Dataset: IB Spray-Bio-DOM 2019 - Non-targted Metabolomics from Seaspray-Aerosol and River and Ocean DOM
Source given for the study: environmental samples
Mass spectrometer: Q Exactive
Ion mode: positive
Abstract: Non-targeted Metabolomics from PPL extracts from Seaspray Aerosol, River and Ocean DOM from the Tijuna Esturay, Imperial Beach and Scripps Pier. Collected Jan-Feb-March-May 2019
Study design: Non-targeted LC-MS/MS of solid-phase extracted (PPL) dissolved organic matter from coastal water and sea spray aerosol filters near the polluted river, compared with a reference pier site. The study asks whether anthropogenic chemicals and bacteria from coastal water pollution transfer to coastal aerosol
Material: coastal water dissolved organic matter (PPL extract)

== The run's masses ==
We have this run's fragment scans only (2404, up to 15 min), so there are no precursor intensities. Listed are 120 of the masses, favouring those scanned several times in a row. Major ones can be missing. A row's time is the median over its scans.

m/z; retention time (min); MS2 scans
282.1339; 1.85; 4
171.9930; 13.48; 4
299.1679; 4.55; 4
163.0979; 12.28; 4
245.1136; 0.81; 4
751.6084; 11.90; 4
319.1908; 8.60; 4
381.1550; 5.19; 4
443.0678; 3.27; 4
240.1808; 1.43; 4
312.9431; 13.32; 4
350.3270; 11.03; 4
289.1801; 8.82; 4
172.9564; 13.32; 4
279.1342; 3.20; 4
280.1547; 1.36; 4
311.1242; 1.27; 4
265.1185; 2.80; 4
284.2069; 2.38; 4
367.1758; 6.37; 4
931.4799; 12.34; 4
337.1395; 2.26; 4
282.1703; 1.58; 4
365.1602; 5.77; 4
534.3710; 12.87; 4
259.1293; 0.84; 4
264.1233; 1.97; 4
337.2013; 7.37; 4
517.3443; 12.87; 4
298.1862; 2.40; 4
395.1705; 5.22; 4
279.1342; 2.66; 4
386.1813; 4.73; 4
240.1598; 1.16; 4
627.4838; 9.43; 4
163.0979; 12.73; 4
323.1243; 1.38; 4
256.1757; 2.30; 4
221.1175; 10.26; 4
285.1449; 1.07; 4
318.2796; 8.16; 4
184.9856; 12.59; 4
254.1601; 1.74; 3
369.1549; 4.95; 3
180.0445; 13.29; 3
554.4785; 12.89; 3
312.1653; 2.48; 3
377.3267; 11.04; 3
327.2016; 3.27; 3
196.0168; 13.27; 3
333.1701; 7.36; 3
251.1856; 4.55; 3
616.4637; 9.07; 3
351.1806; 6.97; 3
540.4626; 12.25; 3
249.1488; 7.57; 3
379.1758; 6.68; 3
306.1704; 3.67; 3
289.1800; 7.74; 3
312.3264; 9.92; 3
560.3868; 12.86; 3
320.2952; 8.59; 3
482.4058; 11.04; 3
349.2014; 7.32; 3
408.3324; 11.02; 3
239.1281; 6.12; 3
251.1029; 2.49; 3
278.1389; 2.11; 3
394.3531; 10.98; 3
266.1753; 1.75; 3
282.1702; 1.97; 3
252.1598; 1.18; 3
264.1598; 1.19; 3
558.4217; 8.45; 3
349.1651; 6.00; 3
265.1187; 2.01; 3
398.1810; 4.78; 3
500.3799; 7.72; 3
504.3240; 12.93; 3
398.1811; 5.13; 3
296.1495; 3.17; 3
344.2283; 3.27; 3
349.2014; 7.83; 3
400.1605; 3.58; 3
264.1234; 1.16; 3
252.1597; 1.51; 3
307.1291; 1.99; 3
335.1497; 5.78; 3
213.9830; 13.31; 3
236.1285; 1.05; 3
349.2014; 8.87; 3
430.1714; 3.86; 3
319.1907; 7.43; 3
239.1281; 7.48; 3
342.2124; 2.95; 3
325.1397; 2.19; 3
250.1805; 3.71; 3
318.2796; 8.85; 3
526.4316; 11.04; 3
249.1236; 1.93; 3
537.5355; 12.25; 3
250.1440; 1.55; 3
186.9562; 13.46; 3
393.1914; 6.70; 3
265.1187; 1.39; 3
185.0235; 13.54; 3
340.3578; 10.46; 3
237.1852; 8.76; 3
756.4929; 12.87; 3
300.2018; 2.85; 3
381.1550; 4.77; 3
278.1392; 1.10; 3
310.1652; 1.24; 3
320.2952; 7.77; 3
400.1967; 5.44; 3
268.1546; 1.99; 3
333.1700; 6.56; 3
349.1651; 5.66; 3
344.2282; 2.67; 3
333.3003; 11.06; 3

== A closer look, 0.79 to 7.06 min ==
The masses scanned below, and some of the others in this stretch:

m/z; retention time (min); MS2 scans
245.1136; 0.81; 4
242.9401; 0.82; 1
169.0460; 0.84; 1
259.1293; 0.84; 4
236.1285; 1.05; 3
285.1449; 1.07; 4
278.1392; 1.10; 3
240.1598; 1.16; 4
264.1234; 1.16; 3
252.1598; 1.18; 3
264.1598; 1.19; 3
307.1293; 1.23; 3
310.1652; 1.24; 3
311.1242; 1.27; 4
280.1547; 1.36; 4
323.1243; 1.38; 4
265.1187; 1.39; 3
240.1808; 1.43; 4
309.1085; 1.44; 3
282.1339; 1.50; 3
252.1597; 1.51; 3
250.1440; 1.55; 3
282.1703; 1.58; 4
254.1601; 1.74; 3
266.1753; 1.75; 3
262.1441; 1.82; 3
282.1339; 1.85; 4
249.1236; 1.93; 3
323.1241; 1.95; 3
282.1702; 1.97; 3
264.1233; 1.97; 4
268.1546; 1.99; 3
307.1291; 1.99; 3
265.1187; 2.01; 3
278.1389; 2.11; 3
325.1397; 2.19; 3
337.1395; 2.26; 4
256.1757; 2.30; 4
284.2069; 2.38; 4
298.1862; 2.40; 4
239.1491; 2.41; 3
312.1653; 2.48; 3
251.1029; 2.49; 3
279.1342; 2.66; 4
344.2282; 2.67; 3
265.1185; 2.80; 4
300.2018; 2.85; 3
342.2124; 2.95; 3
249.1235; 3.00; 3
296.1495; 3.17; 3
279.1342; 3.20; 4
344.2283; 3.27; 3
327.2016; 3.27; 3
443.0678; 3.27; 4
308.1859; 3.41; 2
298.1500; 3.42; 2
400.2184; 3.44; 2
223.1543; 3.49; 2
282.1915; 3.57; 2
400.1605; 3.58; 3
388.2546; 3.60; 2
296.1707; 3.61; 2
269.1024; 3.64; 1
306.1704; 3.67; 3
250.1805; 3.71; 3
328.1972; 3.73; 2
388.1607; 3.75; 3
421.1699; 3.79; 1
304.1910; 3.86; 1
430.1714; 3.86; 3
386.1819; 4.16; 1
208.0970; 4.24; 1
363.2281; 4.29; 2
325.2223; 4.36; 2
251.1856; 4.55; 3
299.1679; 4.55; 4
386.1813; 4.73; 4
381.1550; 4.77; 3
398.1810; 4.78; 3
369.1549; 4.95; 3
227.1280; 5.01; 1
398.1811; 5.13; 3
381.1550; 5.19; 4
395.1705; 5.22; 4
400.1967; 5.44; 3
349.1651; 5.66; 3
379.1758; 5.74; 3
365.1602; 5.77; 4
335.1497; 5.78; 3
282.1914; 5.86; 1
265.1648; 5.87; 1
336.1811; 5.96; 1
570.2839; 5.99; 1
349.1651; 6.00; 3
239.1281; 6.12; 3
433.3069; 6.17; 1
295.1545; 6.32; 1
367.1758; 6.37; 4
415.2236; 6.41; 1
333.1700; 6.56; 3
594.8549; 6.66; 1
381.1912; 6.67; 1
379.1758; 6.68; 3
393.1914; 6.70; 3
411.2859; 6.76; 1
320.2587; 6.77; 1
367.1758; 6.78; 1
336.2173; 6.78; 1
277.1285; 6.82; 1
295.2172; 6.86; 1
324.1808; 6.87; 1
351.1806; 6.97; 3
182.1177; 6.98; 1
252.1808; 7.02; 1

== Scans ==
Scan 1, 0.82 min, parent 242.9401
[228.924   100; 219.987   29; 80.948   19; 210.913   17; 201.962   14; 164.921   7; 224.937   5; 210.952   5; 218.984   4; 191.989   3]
Reads as inorganic or metal-containing ion. Confidence 0.80.

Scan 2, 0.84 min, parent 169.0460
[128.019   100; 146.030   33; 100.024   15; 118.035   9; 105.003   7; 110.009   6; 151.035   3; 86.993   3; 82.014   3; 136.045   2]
Probably not a sample metabolite as such: magnesium adduct ion, MgC5H9N2O3+. Confidence 0.93.

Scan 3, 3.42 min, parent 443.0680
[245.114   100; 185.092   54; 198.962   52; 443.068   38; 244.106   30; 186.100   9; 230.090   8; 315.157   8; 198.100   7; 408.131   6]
Ranked ion formulas (unconfirmed): C18H20ClN2O7S+ 0.14. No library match.

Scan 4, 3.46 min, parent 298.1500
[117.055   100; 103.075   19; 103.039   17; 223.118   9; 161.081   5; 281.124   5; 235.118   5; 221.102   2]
[M+NH4]+ of C11H20O8; best candidate, uncertain: COC(=O)COCCOCCOCCOCC(=O)O. Confidence 0.57. Likely class: Carboxylic acids and derivatives.
Ranked candidates for C11H20O8 [M+NH4]+:
  COC(=O)COCCOCCOCCOCC(=O)O (0.57)
  none of these (0.43)
Annotated peaks:
  281.124 C11H21O8+ loss of NH3
  235.118 C10H19O6+ loss of CH5NO2
  223.118 C9H19O6+ loss of C2H5NO2
  161.081 C7H13O4+ loss of C4H11NO4
  117.055 C5H9O3+ loss of C6H15NO5
  103.075 C5H11O2+ loss of C6H13NO6
  103.039 C4H7O3+ loss of C7H17NO5

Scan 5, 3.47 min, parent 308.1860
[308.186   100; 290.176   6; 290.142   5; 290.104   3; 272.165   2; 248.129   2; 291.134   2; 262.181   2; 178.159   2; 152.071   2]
Tentative composition C17H26NO4+. Confidence 0.56.
Annotated peaks:
  308.186 C17H26NO4+ precursor
  290.176 C17H24NO3+ loss of H2O
  272.165 C17H22NO2+ loss of 2 H2O
  262.181 C16H24NO2+ loss of CH2O2
  248.129 C14H18NO3+ loss of C3H8O
  178.159 C12H20N+ loss of C5H6O4
  152.071 C8H10NO2+ loss of C9H16O2

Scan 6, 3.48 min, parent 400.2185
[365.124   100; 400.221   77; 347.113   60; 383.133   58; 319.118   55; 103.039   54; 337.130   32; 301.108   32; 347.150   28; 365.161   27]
The ion is C16H34NO10+. This scan alone may not settle the call. Much of the strong signal is not assigned to this ion.

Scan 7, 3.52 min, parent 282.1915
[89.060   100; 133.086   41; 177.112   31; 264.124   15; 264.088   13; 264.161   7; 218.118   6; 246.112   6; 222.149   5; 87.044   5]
C12H28NO6+; most likely C12H24O6 as [M+NH4]+. No structure assigned. Confidence 0.78.
Ranked candidates for C12H24O6 [M+NH4]+:
  18-Crown-6, C1COCCOCCOCCOCCOCCO1 (0.13)
  none of these (0.87)
Annotated peaks:
  177.112 C8H17O4+ loss of C4H11NO2
  133.086 C6H13O3+ loss of C6H15NO3
  89.060 C4H9O2+ loss of C8H19NO4
  87.044 C4H7O2+

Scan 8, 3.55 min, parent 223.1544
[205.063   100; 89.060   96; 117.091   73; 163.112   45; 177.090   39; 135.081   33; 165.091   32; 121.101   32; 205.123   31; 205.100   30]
By mass alone: 117.091 C6H13O2+, 89.060 C4H9O2+. Possible markers: 89.060 (polyethylene glycol unit). No confident formula. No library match.

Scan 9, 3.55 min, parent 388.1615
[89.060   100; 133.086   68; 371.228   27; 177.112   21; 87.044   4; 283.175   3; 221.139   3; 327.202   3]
C17H26NO9+; most likely C17H22O9 as [M+NH4]+. No structure assigned. Confidence 0.87.
Annotated peaks:
  177.112 C8H17O4+
  133.086 C6H13O3+
  89.060 C4H9O2+

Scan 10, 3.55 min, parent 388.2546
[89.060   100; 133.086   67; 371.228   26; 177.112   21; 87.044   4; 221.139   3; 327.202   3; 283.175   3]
[M+NH4]+ of C16H34O9; best candidate, uncertain: Octaethylene glycol, OCCOCCOCCOCCOCCOCCOCCOCCO. Confidence 0.60. Likely class: Organooxygen compounds.
Ranked candidates for C16H34O9 [M+NH4]+:
  Octaethylene glycol, OCCOCCOCCOCCOCCOCCOCCOCCO (0.60)
  none of these (0.40)
Annotated peaks:
  371.228 C16H35O9+ loss of NH3
  177.112 C8H17O4+
  133.086 C6H13O3+
  89.060 C4H9O2+

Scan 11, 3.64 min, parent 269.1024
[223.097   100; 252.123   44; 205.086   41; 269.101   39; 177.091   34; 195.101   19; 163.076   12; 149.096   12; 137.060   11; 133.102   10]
C13H17O6+; most likely C13H16O6 as [M+H]+. No structure assigned. Confidence 0.87.
Annotated peaks:
  269.101 C13H17O6+ precursor
  223.097 C12H15O4+ loss of CH2O2
  205.086 C12H13O3+ loss of CH2O2 + H2O
  195.101 C11H15O3+ loss of C2H2O3
  177.091 C11H13O2+ loss of C2H4O4
  163.076 C10H11O2+ loss of C3H6O4
  149.096 C10H13O+ loss of C3H4O5
  137.060 C8H9O2+ loss of C5H8O4
  133.102 C10H13+ loss of C3H4O6

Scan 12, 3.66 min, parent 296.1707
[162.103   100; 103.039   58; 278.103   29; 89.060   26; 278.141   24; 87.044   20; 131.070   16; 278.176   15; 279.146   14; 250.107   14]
Tentative composition C12H26NO7+.

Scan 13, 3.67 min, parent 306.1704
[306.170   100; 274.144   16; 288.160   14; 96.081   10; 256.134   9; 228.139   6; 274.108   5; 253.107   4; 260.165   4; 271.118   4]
C17H24NO4+; most likely C17H23NO4 as [M+H]+. No structure assigned. Confidence 0.88.
Annotated peaks:
  306.170 C17H24NO4+ precursor
  288.160 C17H22NO3+ loss of H2O
  274.144 C16H20NO3+ loss of CH4O
  260.165 C16H22NO2+ loss of CH2O2
  256.134 C16H18NO2+
  228.139 C15H18NO+ loss of C2H6O3
  96.081 C6H10N+

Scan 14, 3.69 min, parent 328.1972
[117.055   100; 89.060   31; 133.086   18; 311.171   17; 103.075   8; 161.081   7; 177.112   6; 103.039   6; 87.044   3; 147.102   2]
[M+NH4]+ of C13H26O8, probably COC(=O)COCCOCCOCCOCCOCCO. Confidence 0.73. Likely class: Carboxylic acids and derivatives.
Ranked candidates for C13H26O8 [M+NH4]+:
  COC(=O)COCCOCCOCCOCCOCCO (0.73)
  none of these (0.27)
Annotated peaks:
  311.171 C13H27O8+ loss of NH3
  177.112 C8H17O4+ loss of C5H13NO4
  161.081 C7H13O4+
  133.086 C6H13O3+ loss of C7H17NO5
  117.055 C5H9O3+
  103.075 C5H11O2+
  103.039 C4H7O3+
  89.060 C4H9O2+

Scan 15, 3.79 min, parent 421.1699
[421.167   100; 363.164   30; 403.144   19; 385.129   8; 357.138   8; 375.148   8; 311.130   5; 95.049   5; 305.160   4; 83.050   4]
By mass alone: 95.049 C6H7O+, 83.050 C5H7O+. No confident formula. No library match.

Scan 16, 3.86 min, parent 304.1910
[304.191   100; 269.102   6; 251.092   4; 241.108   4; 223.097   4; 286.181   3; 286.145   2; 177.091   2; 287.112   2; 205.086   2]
Probably not a sample metabolite as such: calcium adduct ion, CaC12H30N3O3+. Confidence 0.52.

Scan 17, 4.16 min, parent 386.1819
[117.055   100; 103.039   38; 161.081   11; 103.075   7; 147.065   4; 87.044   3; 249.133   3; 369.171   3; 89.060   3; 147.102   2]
C18H28NO8+; most likely C18H24O8 as [M+NH4]+. No structure assigned. This scan alone may not settle the call. Confidence 0.79.
Annotated peaks:
  161.081 C7H13O4+
  147.065 C6H11O4+
  117.055 C5H9O3+
  103.075 C5H11O2+
  103.039 C4H7O3+

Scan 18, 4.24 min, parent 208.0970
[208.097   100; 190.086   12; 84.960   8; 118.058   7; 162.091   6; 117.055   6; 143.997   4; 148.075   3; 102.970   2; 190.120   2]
The ion is C11H14NO3+. This scan alone may not settle the call. Confidence 0.97.
Ranked candidates:
  5-[2-formyl-5-(hydroxymethyl)pyrrol-1-yl]pentanoic acid, O=Cc1ccc(CO)n1CCCCC(=O)O as [M+H-H2O]+ (in silico) (0.05)
  CC(C)C1C(=O)OCc2ccc(C=O)n21 as [M+H]+ (0.05)
  CC(CC(=O)O)Cn1c(C=O)ccc1CO as [M+H-H2O]+ (in silico) (0.03)
  none of these (0.87)
Annotated peaks:
  208.097 C11H14NO3+ precursor
  190.086 C11H12NO2+ loss of H2O
  162.091 C10H12NO+ loss of CH2O2
  148.075 C9H10NO+ loss of C2H4O2
  117.055 C5H9O3+ loss of C6H5N

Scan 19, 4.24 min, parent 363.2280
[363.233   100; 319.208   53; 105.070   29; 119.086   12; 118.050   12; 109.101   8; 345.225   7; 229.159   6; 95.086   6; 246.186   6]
By mass alone: 119.086 C9H11+, 118.050 C4H8NO3+, 109.101 C8H13+, 105.070 C8H9+, 95.086 C7H11+. No confident formula. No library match.

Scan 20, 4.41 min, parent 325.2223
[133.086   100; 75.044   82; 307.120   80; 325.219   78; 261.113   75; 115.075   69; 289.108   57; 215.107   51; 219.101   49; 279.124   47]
By mass alone: 133.086 C6H13O3+, 115.075 C6H11O2+, 75.044 C3H7O2+. Possible markers: 133.086 (polyethylene glycol unit). No confident formula. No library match.

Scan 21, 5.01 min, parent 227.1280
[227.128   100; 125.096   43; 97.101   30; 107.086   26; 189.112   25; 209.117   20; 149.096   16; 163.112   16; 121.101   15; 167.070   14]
The ion is C12H19O4+. This scan alone may not settle the call. Confidence 0.98.
Annotated peaks:
  227.128 C12H19O4+ precursor
  209.117 C12H17O3+ loss of H2O
  189.112 C9H17O4+ loss of C3H2
  167.070 C9H11O3+ loss of C3H8O
  163.112 C11H15O+ loss of CH2O2 + H2O
  149.096 C10H13O+ loss of C2H6O3
  125.096 C8H13O+ loss of C4H6O3
  121.101 C9H13+ loss of C3H6O4
  107.086 C8H11+ loss of C4H8O4
  97.101 C7H13+ loss of C5H6O4

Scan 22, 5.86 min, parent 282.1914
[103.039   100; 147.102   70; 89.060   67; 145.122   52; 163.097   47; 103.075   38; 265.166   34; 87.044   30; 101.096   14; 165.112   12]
[M+NH4]+ of C12H24O6; best candidate, uncertain: 2-[2-[2-(2-butoxyethoxy)ethoxy]ethoxy]acetic acid, CCCCOCCOCCOCCOCC(=O)O. Confidence 0.52. Likely class: Carboxylic acids and derivatives.
Ranked candidates for C12H24O6 [M+NH4]+:
  2-[2-[2-(2-butoxyethoxy)ethoxy]ethoxy]acetic acid, CCCCOCCOCCOCCOCC(=O)O (0.52)
  none of these (0.48)
Annotated peaks:
  165.112 C7H17O4+ loss of C5H11NO2
  163.097 C7H15O4+ loss of C5H13NO2
  147.102 C7H15O3+ loss of C5H13NO3
  145.122 C8H17O2+ loss of C4H11NO4
  103.075 C5H11O2+ loss of C7H17NO4
  103.039 C4H7O3+
  101.096 C6H13O+ loss of C6H15NO5
  89.060 C4H9O2+ loss of C8H19NO4
  87.044 C4H7O2+

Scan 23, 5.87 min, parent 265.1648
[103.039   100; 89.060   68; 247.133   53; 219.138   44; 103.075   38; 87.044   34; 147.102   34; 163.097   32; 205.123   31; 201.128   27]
Comes out with scan 22, and together they fit one molecule, C12H24O6, as [M+NH4]+ there and [M+H]+ here. The ion is then C12H25O6+.
Annotated peaks:
  163.097 C7H15O4+ loss of C5H10O2
  147.102 C7H15O3+ loss of C5H10O3
  103.075 C5H11O2+ loss of C7H14O4
  103.039 C4H7O3+ loss of C8H18O3
  89.060 C4H9O2+ loss of C8H16O4
  87.044 C4H7O2+ loss of C8H18O4

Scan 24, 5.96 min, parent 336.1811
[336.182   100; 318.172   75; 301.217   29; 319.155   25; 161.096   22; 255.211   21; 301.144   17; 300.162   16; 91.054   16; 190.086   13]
The ion is C18H26NO5+.

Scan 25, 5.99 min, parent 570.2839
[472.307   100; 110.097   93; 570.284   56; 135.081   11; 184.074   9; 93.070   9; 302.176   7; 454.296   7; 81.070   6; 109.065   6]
Neutral losses: H3PO4 to 472.307. By mass alone: 135.081 C9H11O+, 110.097 C7H12N+, 109.065 C7H9O+, 93.070 C7H9+, 81.070 C6H9+. Ranked ion formulas (unconfirmed): C28H45NO9P+ 0.33. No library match.

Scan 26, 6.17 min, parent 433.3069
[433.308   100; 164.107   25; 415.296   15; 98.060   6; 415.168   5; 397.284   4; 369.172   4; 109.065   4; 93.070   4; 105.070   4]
C25H41N2O4+; most likely C25H40N2O4 as [M+H]+. No structure assigned. Confidence 0.74.
Annotated peaks:
  433.308 C25H41N2O4+ precursor
  415.296 C25H39N2O3+ loss of H2O
  164.107 C10H14NO+
  109.065 C7H9O+
  105.070 C8H9+
  98.060 C5H8NO+
  93.070 C7H9+

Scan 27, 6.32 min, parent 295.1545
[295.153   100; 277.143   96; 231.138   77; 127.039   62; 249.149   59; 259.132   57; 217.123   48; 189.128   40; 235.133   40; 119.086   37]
C16H23O5+; most likely C16H22O5 as [M+H]+. No structure assigned. Confidence 0.88.
Annotated peaks:
  295.153 C16H23O5+ precursor
  249.149 C15H21O3+ loss of CH2O2
  235.133 C14H19O3+ loss of C2H4O2
  231.138 C15H19O2+ loss of CH2O2 + H2O
  217.123 C14H17O2+ loss of C2H6O3
  189.128 C13H17O+ loss of C3H6O4
  127.039 C6H7O3+ loss of C10H16O2
  119.086 C9H11+ loss of C7H12O5

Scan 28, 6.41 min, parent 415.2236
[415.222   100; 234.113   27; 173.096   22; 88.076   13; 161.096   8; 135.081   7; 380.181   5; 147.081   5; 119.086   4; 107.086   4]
Ranked ion formulas (unconfirmed): C23H31N2O5+ 0.67. Top candidate: [M+H]+ of C23H30N2O5. Assuming C23H31N2O5+: fragments: 234.113 C13H16NO3+, 173.096 C12H13O+, 161.096 C11H13O+, 147.081 C10H11O+, 135.081 C9H11O+, 119.086 C9H11+, 107.086 C8H11+, 88.076 C4H10NO+. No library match.

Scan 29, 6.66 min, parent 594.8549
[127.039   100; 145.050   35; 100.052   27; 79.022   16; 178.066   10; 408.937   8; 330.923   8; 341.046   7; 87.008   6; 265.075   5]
By mass alone: 145.050 C6H9O4+, 127.039 C6H7O3+, 87.008 C3H3O3+. No confident formula. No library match.

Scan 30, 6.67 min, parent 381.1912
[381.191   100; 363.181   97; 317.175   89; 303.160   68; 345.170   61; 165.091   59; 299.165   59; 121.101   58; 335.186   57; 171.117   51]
C20H29O7+; most likely C20H28O7 as [M+H]+. No structure assigned. Confidence 0.97.
Annotated peaks:
  381.191 C20H29O7+ precursor
  363.181 C20H27O6+ loss of H2O
  345.170 C20H25O5+ loss of 2 H2O
  335.186 C19H27O5+ loss of CH2O2
  317.175 C19H25O4+ loss of CH2O2 + H2O
  303.160 C18H23O4+ loss of C2H6O3
  299.165 C19H23O3+
  171.117 C13H15+
  165.091 C10H13O2+
  121.101 C9H13+

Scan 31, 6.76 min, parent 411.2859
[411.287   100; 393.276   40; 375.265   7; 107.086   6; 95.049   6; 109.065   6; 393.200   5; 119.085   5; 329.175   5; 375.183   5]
Tentative composition C22H39N2O5+. Confidence 0.83.
Annotated peaks:
  411.287 C22H39N2O5+ precursor
  393.276 C22H37N2O4+ loss of H2O
  375.265 C22H35N2O3+ loss of 2 H2O
  119.085 C9H11+
  109.065 C7H9O+
  107.086 C8H11+
  95.049 C6H7O+

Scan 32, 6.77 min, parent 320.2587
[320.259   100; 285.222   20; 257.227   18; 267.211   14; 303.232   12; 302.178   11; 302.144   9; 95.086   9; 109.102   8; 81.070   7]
The ion is C20H34NO2+. Confidence 1.00.
Annotated peaks:
  320.259 C20H34NO2+ precursor
  303.232 C20H31O2+ loss of NH3
  285.222 C20H29O+ loss of H2O + NH3
  267.211 C20H27+ loss of 2 H2O + NH3
  257.227 C19H29+ loss of CH5NO2
  109.102 C8H13+
  95.086 C7H11+
  81.070 C6H9+

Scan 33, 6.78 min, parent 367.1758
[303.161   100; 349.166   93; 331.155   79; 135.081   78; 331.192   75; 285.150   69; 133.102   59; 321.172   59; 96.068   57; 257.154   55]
C19H27O7+; most likely C19H26O7 as [M+H]+. No structure assigned. Confidence 0.94.
Annotated peaks:
  331.155 C19H23O5+ loss of 2 H2O
  257.154 C17H21O2+ loss of C2H6O5
  135.081 C9H11O+
  133.102 C10H13+

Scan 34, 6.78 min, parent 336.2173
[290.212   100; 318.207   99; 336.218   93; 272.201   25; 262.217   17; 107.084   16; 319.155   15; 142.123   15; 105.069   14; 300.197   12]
The ion is C19H30NO4+. Confidence 1.00.
Annotated peaks:
  336.218 C19H30NO4+ precursor
  318.207 C19H28NO3+ loss of H2O
  300.197 C19H26NO2+ loss of 2 H2O
  290.212 C18H28NO2+ loss of CH2O2
  272.201 C18H26NO+ loss of CH2O2 + H2O
  262.217 C17H28NO+ loss of C2H2O3
  142.123 C8H16NO+ loss of C11H14O3

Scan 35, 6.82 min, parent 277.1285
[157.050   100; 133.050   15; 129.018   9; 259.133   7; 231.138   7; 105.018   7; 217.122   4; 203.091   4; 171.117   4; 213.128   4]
[M+H]+ of C12H20O7; best candidate, uncertain: Triethyl citrate, CCOC(=O)CC(O)(CC(=O)OCC)C(=O)OCC. Confidence 0.62.
Ranked candidates for C12H20O7 [M+H]+:
  Triethyl citrate, CCOC(=O)CC(O)(CC(=O)OCC)C(=O)OCC (0.62)
  none of these (0.38)
Annotated peaks:
  203.091 C9H15O5+ loss of C3H6O2
  157.050 C7H9O4+ loss of C5H12O3
  133.050 C5H9O4+ loss of C7H12O3
  129.018 C5H5O4+ loss of C7H16O3
  105.018 C3H5O4+ loss of C9H16O3

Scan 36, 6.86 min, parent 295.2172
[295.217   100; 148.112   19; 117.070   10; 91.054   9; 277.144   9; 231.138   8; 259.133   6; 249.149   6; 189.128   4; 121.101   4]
The ion is C20H27N2+. Confidence 0.99.
Annotated peaks:
  295.217 C20H27N2+ precursor
  148.112 C10H14N+ loss of C10H13N
  121.101 C9H13+ loss of C11H14N2
  117.070 C9H9+ loss of C11H18N2
  91.054 C7H7+

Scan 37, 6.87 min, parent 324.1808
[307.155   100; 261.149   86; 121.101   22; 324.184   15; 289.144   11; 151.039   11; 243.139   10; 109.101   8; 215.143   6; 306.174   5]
The ion is C17H26NO5+. Confidence 1.00.
Annotated peaks:
  324.184 C17H26NO5+ precursor
  307.155 C17H23O5+ loss of NH3
  289.144 C17H21O4+ loss of H2O + NH3
  261.149 C16H21O3+ loss of CH5NO2
  243.139 C16H19O2+
  215.143 C15H19O+ loss of C2H7NO4
  151.039 C8H7O3+ loss of C9H19NO2
  121.101 C9H13+
  109.101 C8H13+

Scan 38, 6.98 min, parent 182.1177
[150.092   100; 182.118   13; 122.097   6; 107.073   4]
C10H16NO2+; most likely C10H15NO2 as [M+H]+. No structure assigned. Confidence 0.94. Likely class: Pyridines and derivatives.
Annotated peaks:
  182.118 C10H16NO2+ precursor
  150.092 C9H12NO+ loss of CH4O
  122.097 C8H12N+ loss of C2H4O2

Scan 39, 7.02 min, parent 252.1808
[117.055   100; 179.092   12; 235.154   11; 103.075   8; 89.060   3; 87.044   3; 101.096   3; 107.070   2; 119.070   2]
The ion is C11H26NO5+. Confidence 1.00. Likely class: Carboxylic acids and derivatives.
Annotated peaks:
  235.154 C11H23O5+ loss of NH3
  179.092 C7H15O5+ loss of C4H11N
  117.055 C5H9O3+
  103.075 C5H11O2+ loss of C6H15NO3

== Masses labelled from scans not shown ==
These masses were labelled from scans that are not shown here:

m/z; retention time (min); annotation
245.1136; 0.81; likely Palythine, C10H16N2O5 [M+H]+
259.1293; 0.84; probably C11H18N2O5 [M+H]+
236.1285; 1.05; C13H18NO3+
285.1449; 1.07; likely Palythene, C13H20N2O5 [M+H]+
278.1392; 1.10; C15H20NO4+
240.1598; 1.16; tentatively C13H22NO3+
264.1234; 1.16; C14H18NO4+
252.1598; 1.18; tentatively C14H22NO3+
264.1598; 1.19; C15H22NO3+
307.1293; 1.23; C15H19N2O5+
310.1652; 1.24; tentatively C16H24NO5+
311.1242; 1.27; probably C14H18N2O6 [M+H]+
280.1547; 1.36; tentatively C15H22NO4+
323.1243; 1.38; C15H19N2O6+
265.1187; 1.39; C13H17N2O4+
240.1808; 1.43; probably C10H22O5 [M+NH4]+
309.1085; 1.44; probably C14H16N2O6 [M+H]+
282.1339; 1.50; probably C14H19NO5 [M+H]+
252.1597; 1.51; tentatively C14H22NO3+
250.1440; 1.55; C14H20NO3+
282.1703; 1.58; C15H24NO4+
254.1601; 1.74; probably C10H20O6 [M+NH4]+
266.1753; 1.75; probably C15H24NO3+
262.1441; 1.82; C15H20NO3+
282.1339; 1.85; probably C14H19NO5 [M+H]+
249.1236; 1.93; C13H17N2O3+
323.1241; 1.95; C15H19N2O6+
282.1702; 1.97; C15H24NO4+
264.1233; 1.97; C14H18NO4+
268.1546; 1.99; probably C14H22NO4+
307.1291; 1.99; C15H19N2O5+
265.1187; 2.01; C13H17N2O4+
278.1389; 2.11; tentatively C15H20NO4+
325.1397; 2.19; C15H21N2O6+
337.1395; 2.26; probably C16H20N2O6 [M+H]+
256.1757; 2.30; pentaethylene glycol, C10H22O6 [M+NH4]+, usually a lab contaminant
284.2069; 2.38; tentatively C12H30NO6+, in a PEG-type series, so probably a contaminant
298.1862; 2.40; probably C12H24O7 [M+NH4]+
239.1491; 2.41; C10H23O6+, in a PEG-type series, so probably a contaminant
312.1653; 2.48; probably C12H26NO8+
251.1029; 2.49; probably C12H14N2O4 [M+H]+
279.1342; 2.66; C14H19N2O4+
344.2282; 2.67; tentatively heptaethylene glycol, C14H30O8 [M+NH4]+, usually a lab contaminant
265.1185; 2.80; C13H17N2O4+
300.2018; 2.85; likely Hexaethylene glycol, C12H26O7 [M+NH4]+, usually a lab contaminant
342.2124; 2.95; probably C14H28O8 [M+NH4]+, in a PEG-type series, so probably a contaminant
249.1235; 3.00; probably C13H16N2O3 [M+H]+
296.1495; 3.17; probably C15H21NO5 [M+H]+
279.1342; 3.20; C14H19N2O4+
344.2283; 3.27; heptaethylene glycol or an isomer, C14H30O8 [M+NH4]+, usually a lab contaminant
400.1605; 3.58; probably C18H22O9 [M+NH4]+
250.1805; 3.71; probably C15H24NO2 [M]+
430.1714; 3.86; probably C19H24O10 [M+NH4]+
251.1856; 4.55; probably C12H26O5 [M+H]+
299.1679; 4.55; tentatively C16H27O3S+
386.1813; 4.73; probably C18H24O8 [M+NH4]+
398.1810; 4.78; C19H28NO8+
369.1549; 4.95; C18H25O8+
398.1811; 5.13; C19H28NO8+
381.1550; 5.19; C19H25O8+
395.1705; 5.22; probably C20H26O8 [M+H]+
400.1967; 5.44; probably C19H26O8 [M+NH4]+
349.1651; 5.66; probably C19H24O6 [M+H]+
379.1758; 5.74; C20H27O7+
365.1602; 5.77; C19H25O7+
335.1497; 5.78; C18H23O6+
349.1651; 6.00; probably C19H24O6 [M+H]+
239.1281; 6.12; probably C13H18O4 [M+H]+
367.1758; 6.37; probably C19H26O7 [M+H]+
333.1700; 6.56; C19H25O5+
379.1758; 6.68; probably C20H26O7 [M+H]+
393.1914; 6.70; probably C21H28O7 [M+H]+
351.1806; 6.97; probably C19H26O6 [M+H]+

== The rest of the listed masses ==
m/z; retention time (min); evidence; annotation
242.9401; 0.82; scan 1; probably an inorganic or metal-containing ion
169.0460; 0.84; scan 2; probably a magnesium adduct ion
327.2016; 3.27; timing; probably [M+H]+ of the molecule that gives 344.2283 (heptaethylene glycol or an isomer), usually a lab contaminant
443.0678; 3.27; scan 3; unassigned
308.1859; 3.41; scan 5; tentatively C17H26NO4+
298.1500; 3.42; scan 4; tentatively COC(=O)COCCOCCOCCOCC(=O)O, C11H20O8 [M+NH4]+, usually a lab contaminant
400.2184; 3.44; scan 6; probably C16H34NO10+ (the spectrum may be mixed)
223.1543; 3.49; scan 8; unassigned
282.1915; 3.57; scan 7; probably C12H24O6 [M+NH4]+
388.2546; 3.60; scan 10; tentatively Octaethylene glycol, C16H34O9 [M+NH4]+, usually a lab contaminant
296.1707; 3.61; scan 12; tentatively C12H26NO7+
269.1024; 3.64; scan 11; probably C13H16O6 [M+H]+
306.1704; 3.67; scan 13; probably C17H23NO4 [M+H]+
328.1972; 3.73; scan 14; likely COC(=O)COCCOCCOCCOCCOCCO, C13H26O8 [M+NH4]+, usually a lab contaminant
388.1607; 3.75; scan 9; probably C17H22O9 [M+NH4]+
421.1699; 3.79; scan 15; unassigned
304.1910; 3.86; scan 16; probably a calcium adduct ion
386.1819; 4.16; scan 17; probably C18H24O8 [M+NH4]+
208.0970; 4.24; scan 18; probably C11H14NO3+
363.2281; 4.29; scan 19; unassigned
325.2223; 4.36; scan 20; unassigned
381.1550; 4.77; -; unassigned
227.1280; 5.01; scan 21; probably C12H19O4+
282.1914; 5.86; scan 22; tentatively 2-[2-[2-(2-butoxyethoxy)ethoxy]ethoxy]acetic acid, C12H24O6 [M+NH4]+, usually a lab contaminant
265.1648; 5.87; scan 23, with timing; probably [M+H]+ of the molecule that gives 282.1914 (C12H24O6), usually a lab contaminant
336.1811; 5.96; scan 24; probably C18H26NO5+
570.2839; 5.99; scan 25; unassigned
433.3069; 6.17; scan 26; probably C25H40N2O4 [M+H]+
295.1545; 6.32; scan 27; probably C16H22O5 [M+H]+
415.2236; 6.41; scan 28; unassigned
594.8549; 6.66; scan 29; unassigned
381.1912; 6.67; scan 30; probably C20H28O7 [M+H]+
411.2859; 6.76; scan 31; tentatively C22H39N2O5+
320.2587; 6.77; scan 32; C20H34NO2+
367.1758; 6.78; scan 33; probably C19H26O7 [M+H]+
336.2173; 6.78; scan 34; C19H30NO4+
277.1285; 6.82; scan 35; tentatively Triethyl citrate, C12H20O7 [M+H]+, usually a lab contaminant
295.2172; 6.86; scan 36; C20H27N2+
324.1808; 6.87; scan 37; C17H26NO5+
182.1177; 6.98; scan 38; probably C10H15NO2 [M+H]+
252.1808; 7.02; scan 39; C11H26NO5+

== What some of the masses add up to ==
- At 3.27 min, 2 masses probably come from one molecule, heptaethylene glycol or an isomer (C14H30O8), usually a lab contaminant: 344.2283 [M+NH4]+ and 327.2016 [M+H]+.
- At 5.86 min, 2 masses probably come from one molecule, tentatively 2-[2-[2-(2-butoxyethoxy)ethoxy]ethoxy]acetic acid (C12H24O6), usually a lab contaminant: 282.1914 [M+NH4]+ and 265.1648 [M+H]+.